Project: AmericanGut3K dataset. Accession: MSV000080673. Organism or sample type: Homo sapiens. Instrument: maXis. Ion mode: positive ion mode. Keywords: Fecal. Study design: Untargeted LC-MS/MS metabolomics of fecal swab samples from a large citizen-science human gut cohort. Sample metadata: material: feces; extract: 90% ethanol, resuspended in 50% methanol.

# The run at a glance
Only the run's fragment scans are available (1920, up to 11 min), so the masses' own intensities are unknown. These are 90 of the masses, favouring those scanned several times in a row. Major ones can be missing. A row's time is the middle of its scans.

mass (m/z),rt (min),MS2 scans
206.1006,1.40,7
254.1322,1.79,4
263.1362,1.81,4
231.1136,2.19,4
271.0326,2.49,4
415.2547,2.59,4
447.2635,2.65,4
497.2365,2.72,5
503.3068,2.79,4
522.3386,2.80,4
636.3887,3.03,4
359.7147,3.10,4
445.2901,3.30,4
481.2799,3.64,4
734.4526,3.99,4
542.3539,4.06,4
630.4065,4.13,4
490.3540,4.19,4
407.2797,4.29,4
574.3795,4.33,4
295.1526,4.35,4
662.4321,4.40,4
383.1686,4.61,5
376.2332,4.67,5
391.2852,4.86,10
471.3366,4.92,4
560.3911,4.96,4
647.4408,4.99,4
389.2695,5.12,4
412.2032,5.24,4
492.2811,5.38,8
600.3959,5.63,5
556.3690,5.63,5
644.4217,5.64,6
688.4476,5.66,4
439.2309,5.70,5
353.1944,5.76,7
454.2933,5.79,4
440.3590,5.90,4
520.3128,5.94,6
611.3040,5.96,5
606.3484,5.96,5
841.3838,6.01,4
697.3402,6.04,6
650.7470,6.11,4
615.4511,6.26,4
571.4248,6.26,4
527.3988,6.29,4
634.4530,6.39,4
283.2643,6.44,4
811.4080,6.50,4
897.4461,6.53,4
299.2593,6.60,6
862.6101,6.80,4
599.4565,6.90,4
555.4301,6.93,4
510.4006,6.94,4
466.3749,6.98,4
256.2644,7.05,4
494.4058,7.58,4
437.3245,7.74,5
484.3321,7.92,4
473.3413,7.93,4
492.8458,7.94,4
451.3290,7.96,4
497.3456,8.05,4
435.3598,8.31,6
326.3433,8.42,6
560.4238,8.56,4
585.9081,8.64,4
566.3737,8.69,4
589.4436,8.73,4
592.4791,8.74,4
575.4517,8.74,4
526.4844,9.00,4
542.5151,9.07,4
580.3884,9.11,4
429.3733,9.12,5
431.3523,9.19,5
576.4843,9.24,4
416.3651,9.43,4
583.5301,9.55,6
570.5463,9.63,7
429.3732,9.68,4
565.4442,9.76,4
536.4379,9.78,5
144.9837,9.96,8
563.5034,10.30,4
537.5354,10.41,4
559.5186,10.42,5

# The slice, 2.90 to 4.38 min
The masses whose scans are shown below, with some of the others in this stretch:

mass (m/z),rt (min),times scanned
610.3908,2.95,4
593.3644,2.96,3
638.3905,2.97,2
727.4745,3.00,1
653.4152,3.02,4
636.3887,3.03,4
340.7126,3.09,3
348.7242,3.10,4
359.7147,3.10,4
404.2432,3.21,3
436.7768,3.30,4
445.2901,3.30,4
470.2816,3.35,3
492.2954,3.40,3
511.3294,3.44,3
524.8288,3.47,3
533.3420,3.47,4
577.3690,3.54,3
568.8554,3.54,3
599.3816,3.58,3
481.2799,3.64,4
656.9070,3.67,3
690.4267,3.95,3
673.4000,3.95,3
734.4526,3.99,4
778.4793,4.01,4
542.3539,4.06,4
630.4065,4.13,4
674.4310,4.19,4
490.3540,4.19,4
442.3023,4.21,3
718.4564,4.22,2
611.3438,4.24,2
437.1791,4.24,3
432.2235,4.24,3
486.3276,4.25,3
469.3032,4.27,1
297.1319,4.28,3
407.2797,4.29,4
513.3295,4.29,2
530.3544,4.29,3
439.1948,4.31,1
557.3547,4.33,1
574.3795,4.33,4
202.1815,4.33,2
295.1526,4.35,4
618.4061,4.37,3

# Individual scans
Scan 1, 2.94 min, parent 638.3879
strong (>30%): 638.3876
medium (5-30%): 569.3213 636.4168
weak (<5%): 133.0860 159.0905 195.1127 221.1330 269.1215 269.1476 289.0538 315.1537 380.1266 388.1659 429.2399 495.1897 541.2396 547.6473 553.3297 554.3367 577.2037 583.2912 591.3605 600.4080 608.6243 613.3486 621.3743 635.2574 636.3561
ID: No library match. No formula scored well. Low-mass fragments fit 159.0905 C10H11N2+.

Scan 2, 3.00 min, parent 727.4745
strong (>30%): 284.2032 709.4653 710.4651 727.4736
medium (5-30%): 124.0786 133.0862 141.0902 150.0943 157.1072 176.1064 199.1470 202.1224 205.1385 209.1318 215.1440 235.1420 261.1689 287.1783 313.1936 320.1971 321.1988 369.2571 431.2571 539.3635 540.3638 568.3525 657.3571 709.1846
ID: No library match. No formula scored well. Mass differences fit H2O to 709.4653.

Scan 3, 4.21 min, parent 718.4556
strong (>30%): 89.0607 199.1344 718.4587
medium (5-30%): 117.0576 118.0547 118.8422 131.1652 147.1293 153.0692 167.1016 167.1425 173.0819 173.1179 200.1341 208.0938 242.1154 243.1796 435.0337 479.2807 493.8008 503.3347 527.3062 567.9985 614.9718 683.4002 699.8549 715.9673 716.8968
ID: Best ion formula, uncertain: C33H68NO15+. This scan alone may not settle the call.
Peak assignments:
- 153.0692 = C12H9+
- 167.1425 = C11H19O+
- 173.1179 = C9H17O3+
- 199.1344 = C14H17N+•
- 527.3062 = C24H47O12+
- 718.4587 = C33H68NO15+ precursor

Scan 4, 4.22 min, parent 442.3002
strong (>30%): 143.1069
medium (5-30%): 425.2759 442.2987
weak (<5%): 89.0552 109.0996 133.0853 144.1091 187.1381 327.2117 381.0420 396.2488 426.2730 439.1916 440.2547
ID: [M+NH4]+ of C20H40O9, probably CCCCCC(=O)OCCOCCOCCOCCOCCOCCOCCO. Class: Fatty Acyls.
Candidates for C20H40O9 [M+NH4]+, with the chance of each:
- CCCCCC(=O)OCCOCCOCCOCCOCCOCCOCCO: 0.72
- something else: 0.28
Peak assignments:
- 143.1069 = C8H15O2+ (*CCOC(=O)CCCCC)
- 425.2759 = C20H41O9+ loss of NH3
- 442.2987 = C20H44NO9+ precursor

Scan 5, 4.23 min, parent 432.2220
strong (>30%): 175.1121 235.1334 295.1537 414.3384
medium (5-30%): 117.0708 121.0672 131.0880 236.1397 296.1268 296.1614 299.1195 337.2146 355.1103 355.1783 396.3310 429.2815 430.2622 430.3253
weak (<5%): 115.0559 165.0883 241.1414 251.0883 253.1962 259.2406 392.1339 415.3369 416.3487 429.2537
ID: Best ion formula, uncertain: C20H34NO9+. This scan alone may not settle the call.
Peak assignments:
- 175.1121 = C12H15O+
- 235.1334 = C14H19O3+
- 236.1397 = C14H20O3+•
- 241.1414 = C13H21O4+
- 295.1537 = C16H23O5+
- 296.1614 = C16H24O5+•

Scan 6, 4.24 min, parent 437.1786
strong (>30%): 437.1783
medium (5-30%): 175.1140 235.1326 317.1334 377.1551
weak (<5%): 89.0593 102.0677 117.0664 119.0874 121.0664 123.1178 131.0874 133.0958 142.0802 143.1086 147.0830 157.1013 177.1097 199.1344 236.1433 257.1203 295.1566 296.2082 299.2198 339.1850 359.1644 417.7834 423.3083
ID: Best ion formula, uncertain: C20H30NaO9+.
Peak assignments:
- 89.0593 = C4H9O2+
- 157.1013 = C12H13+
- 235.1326 = C14H19O3+
- 317.1334 = C16H22NaO5+
- 377.1551 = C18H26NaO7+ loss of C2H4O2
- 437.1783 = C20H30NaO9+ precursor

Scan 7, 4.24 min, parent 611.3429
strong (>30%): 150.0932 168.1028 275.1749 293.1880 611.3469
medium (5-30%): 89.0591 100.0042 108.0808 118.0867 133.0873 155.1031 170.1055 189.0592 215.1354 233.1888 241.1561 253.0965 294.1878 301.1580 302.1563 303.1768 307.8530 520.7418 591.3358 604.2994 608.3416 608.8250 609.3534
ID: Best ion formula, uncertain: C33H47N4O7+. This scan alone may not settle the call.

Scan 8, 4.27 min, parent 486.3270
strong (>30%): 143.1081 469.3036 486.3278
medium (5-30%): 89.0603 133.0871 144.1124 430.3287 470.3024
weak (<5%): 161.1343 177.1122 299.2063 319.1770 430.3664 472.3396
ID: Best ion formula, uncertain: C22H48NO10+. Another ion of the same compound would help confirm this.

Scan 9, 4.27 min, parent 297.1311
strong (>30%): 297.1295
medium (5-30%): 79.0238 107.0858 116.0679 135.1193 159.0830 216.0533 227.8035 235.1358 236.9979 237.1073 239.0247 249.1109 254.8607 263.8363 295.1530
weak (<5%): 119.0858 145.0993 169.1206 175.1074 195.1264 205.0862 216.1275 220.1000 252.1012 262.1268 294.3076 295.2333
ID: Best ion formula, uncertain: C13H22NaO6+. This scan alone may not settle the call.

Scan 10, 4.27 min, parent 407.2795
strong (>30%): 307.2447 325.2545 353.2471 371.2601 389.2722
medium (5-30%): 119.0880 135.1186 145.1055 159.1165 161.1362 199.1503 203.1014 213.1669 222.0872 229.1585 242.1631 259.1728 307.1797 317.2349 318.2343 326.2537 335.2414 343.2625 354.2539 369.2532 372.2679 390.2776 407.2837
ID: Composition C24H39O5+; not identified further. This scan alone may not settle the call.

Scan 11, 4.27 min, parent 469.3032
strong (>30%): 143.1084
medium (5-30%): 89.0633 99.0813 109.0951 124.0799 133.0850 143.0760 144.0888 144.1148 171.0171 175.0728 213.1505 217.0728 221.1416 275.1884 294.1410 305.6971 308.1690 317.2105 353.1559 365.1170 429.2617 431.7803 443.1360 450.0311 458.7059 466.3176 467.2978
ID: Best ion formula, uncertain: C22H45O10+. This scan alone may not settle the call. Much of the strong signal is not assigned to this ion.

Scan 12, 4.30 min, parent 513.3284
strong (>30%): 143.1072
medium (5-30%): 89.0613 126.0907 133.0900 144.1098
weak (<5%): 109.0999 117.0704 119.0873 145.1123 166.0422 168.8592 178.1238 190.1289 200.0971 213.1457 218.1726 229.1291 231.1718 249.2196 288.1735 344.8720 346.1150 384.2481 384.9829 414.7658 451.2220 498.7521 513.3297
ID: Tentatively CCCCCC(=O)OCCOCCOCCOCCOCCOCCOCCOCCOCCO (C24H48O11, [M+H]+). This scan alone may not settle the call.
Candidates for C24H48O11 [M+H]+, with the chance of each:
- CCCCCC(=O)OCCOCCOCCOCCOCCOCCOCCOCCOCCO: 0.58
- something else: 0.42
Peak assignments:
- 143.1072 = C8H15O2+
- 513.3297 = C24H49O11+ precursor

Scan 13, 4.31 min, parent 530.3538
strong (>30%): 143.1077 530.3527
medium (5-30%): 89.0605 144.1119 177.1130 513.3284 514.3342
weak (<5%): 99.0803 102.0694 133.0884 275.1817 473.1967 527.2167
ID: Appears at about the same time as scan 12, and the two masses fit one molecule, C24H48O11, as [M+H]+ there and [M+NH4]+ here. That would make the ion C24H52NO11+.

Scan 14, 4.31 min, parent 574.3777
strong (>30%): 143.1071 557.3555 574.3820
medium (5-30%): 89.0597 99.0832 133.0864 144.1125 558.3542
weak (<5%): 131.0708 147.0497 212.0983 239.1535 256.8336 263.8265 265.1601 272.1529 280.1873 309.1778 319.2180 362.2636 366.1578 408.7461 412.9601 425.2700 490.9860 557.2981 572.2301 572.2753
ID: Tentatively CCCCCC(=O)OCCOCCOCCOCCOCCOCCOCCOCCOCCOCCO (C26H52O12, [M+NH4]+). Class: Fatty Acyls.
Candidates for C26H52O12 [M+NH4]+, with the chance of each:
- CCCCCC(=O)OCCOCCOCCOCCOCCOCCOCCOCCOCCOCCO: 0.67
- CCC(C)(C)C(=O)OCCOCCOCCOCCOCCOCCOCCOCCOCCOCCO: 0.04
- something else: 0.29
Peak assignments:
- 89.0597 = C4H9O2+
- 143.1071 = C8H15O2+
- 557.3555 = C26H53O12+ loss of NH3
- 574.3820 = C26H56NO12+ precursor

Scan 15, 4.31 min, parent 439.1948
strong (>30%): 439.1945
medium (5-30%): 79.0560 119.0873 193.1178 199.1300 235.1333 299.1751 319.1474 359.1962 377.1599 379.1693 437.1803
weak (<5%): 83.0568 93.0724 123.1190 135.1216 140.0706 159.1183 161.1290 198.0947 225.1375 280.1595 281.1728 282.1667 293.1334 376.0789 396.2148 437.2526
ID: Best ion formula, uncertain: C20H32NaO9+. This scan alone may not settle the call.

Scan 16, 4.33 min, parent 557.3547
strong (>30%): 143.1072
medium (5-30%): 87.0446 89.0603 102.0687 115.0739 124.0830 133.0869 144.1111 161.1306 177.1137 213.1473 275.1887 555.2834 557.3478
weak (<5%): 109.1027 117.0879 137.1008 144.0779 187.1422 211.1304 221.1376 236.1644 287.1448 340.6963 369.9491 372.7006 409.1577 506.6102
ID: Comes out with scan 14, and the two masses fit one molecule, C26H52O12, as [M+NH4]+ there and [M+H]+ here. That would make the ion C26H53O12+.
Peak assignments:
- 87.0446 = C4H7O2+
- 89.0603 = C4H9O2+
- 143.1072 = C8H15O2+
- 213.1473 = C12H21O3+
- 557.3478 = C26H53O12+ precursor

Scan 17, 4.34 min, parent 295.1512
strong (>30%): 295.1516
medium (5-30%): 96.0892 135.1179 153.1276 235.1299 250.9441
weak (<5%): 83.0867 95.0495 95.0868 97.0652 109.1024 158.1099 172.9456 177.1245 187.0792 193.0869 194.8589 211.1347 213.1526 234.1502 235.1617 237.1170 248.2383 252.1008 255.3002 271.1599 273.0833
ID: Best ion formula, uncertain: C14H24NaO5+. This scan alone may not settle the call.

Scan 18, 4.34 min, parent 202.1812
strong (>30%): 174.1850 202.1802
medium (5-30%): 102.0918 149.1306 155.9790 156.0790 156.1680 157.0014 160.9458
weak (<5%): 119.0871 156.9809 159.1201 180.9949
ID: Composition C11H24NO2+; not identified further. This scan alone may not settle the call.

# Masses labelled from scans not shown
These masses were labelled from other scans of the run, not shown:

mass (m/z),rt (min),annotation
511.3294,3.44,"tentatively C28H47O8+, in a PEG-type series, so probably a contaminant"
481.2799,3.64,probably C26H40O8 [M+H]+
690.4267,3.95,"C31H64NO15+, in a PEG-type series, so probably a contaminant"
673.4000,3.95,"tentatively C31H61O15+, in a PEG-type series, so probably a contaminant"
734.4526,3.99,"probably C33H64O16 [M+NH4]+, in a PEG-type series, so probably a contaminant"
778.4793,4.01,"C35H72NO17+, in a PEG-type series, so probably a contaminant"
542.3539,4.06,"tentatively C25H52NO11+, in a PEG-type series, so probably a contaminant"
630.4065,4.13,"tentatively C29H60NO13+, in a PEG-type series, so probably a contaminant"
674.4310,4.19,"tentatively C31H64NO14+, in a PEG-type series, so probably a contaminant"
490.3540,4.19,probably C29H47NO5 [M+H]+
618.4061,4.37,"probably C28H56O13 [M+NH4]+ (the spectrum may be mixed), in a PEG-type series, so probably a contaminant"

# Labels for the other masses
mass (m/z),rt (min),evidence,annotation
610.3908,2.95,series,"likely a PEG-type polymer or detergent, one of a series with steps of C2H4O"
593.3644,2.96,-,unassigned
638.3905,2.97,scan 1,unassigned
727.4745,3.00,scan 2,unassigned
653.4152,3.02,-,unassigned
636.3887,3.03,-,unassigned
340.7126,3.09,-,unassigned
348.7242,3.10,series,"likely a PEG-type polymer or detergent, one of a series with steps of C2H4O"
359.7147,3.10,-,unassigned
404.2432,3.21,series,"likely a PEG-type polymer or detergent, one of a series with steps of C2H4O"
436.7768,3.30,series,"likely a PEG-type polymer or detergent, one of a series with steps of C2H4O"
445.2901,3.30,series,"likely a PEG-type polymer or detergent, one of a series with steps of C2H4O"
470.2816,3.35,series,"likely a PEG-type polymer or detergent, one of a series with steps of C2H4O"
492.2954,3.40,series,"likely a PEG-type polymer or detergent, one of a series with steps of C2H4O"
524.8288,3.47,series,"likely a PEG-type polymer or detergent, one of a series with steps of C2H4O"
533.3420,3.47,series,"likely a PEG-type polymer or detergent, one of a series with steps of C2H4O"
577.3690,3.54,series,"likely a PEG-type polymer or detergent, one of a series with steps of C2H4O"
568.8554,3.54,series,"likely a PEG-type polymer or detergent, one of a series with steps of C2H4O"
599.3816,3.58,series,"likely a PEG-type polymer or detergent, one of a series with steps of C2H4O"
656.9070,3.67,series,"likely a PEG-type polymer or detergent, one of a series with steps of C2H4O"
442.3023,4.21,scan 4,"likely CCCCCC(=O)OCCOCCOCCOCCOCCOCCOCCO, C20H40O9 [M+NH4]+, usually a lab contaminant"
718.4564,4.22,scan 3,"tentatively C33H68NO15+, in a PEG-type series, so probably a contaminant"
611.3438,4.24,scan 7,tentatively C33H47N4O7+
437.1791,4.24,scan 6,tentatively C20H30NaO9+
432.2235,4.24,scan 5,tentatively C20H34NO9+
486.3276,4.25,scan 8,"tentatively C22H48NO10+, in a PEG-type series, so probably a contaminant"
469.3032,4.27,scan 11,"tentatively C22H45O10+ (the spectrum may be mixed), in a PEG-type series, so probably a contaminant"
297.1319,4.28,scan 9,tentatively C13H22NaO6+
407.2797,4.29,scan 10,probably C24H39O5+
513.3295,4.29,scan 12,"tentatively CCCCCC(=O)OCCOCCOCCOCCOCCOCCOCCOCCOCCO, C24H48O11 [M+H]+, usually a lab contaminant"
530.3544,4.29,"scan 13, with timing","probably [M+NH4]+ of the molecule that gives 513.3295 (tentatively CCCCCC(=O)OCCOCCOCCOCCOCCOCCOCCOCCOCCO), usually a lab contaminant"
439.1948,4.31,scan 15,tentatively C20H32NaO9+
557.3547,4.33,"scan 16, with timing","probably [M+H]+ of the molecule that gives 574.3795 (tentatively CCCCCC(=O)OCCOCCOCCOCCOCCOCCOCCOCCOCCOCCO), usually a lab contaminant"
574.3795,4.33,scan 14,"tentatively CCCCCC(=O)OCCOCCOCCOCCOCCOCCOCCOCCOCCOCCO, C26H52O12 [M+NH4]+, usually a lab contaminant"
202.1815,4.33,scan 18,probably C11H24NO2+
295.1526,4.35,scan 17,tentatively C14H24NaO5+

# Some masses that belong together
- At 4.29 min, 2 masses probably come from one molecule, tentatively CCCCCC(=O)OCCOCCOCCOCCOCCOCCOCCOCCOCCO (C24H48O11), usually a lab contaminant: 513.3295 [M+H]+ and 530.3544 [M+NH4]+.
- At 4.33 min, 2 masses probably come from one molecule, tentatively CCCCCC(=O)OCCOCCOCCOCCOCCOCCOCCOCCOCCOCCO (C26H52O12), usually a lab contaminant: 574.3795 [M+NH4]+ and 557.3547 [M+H]+.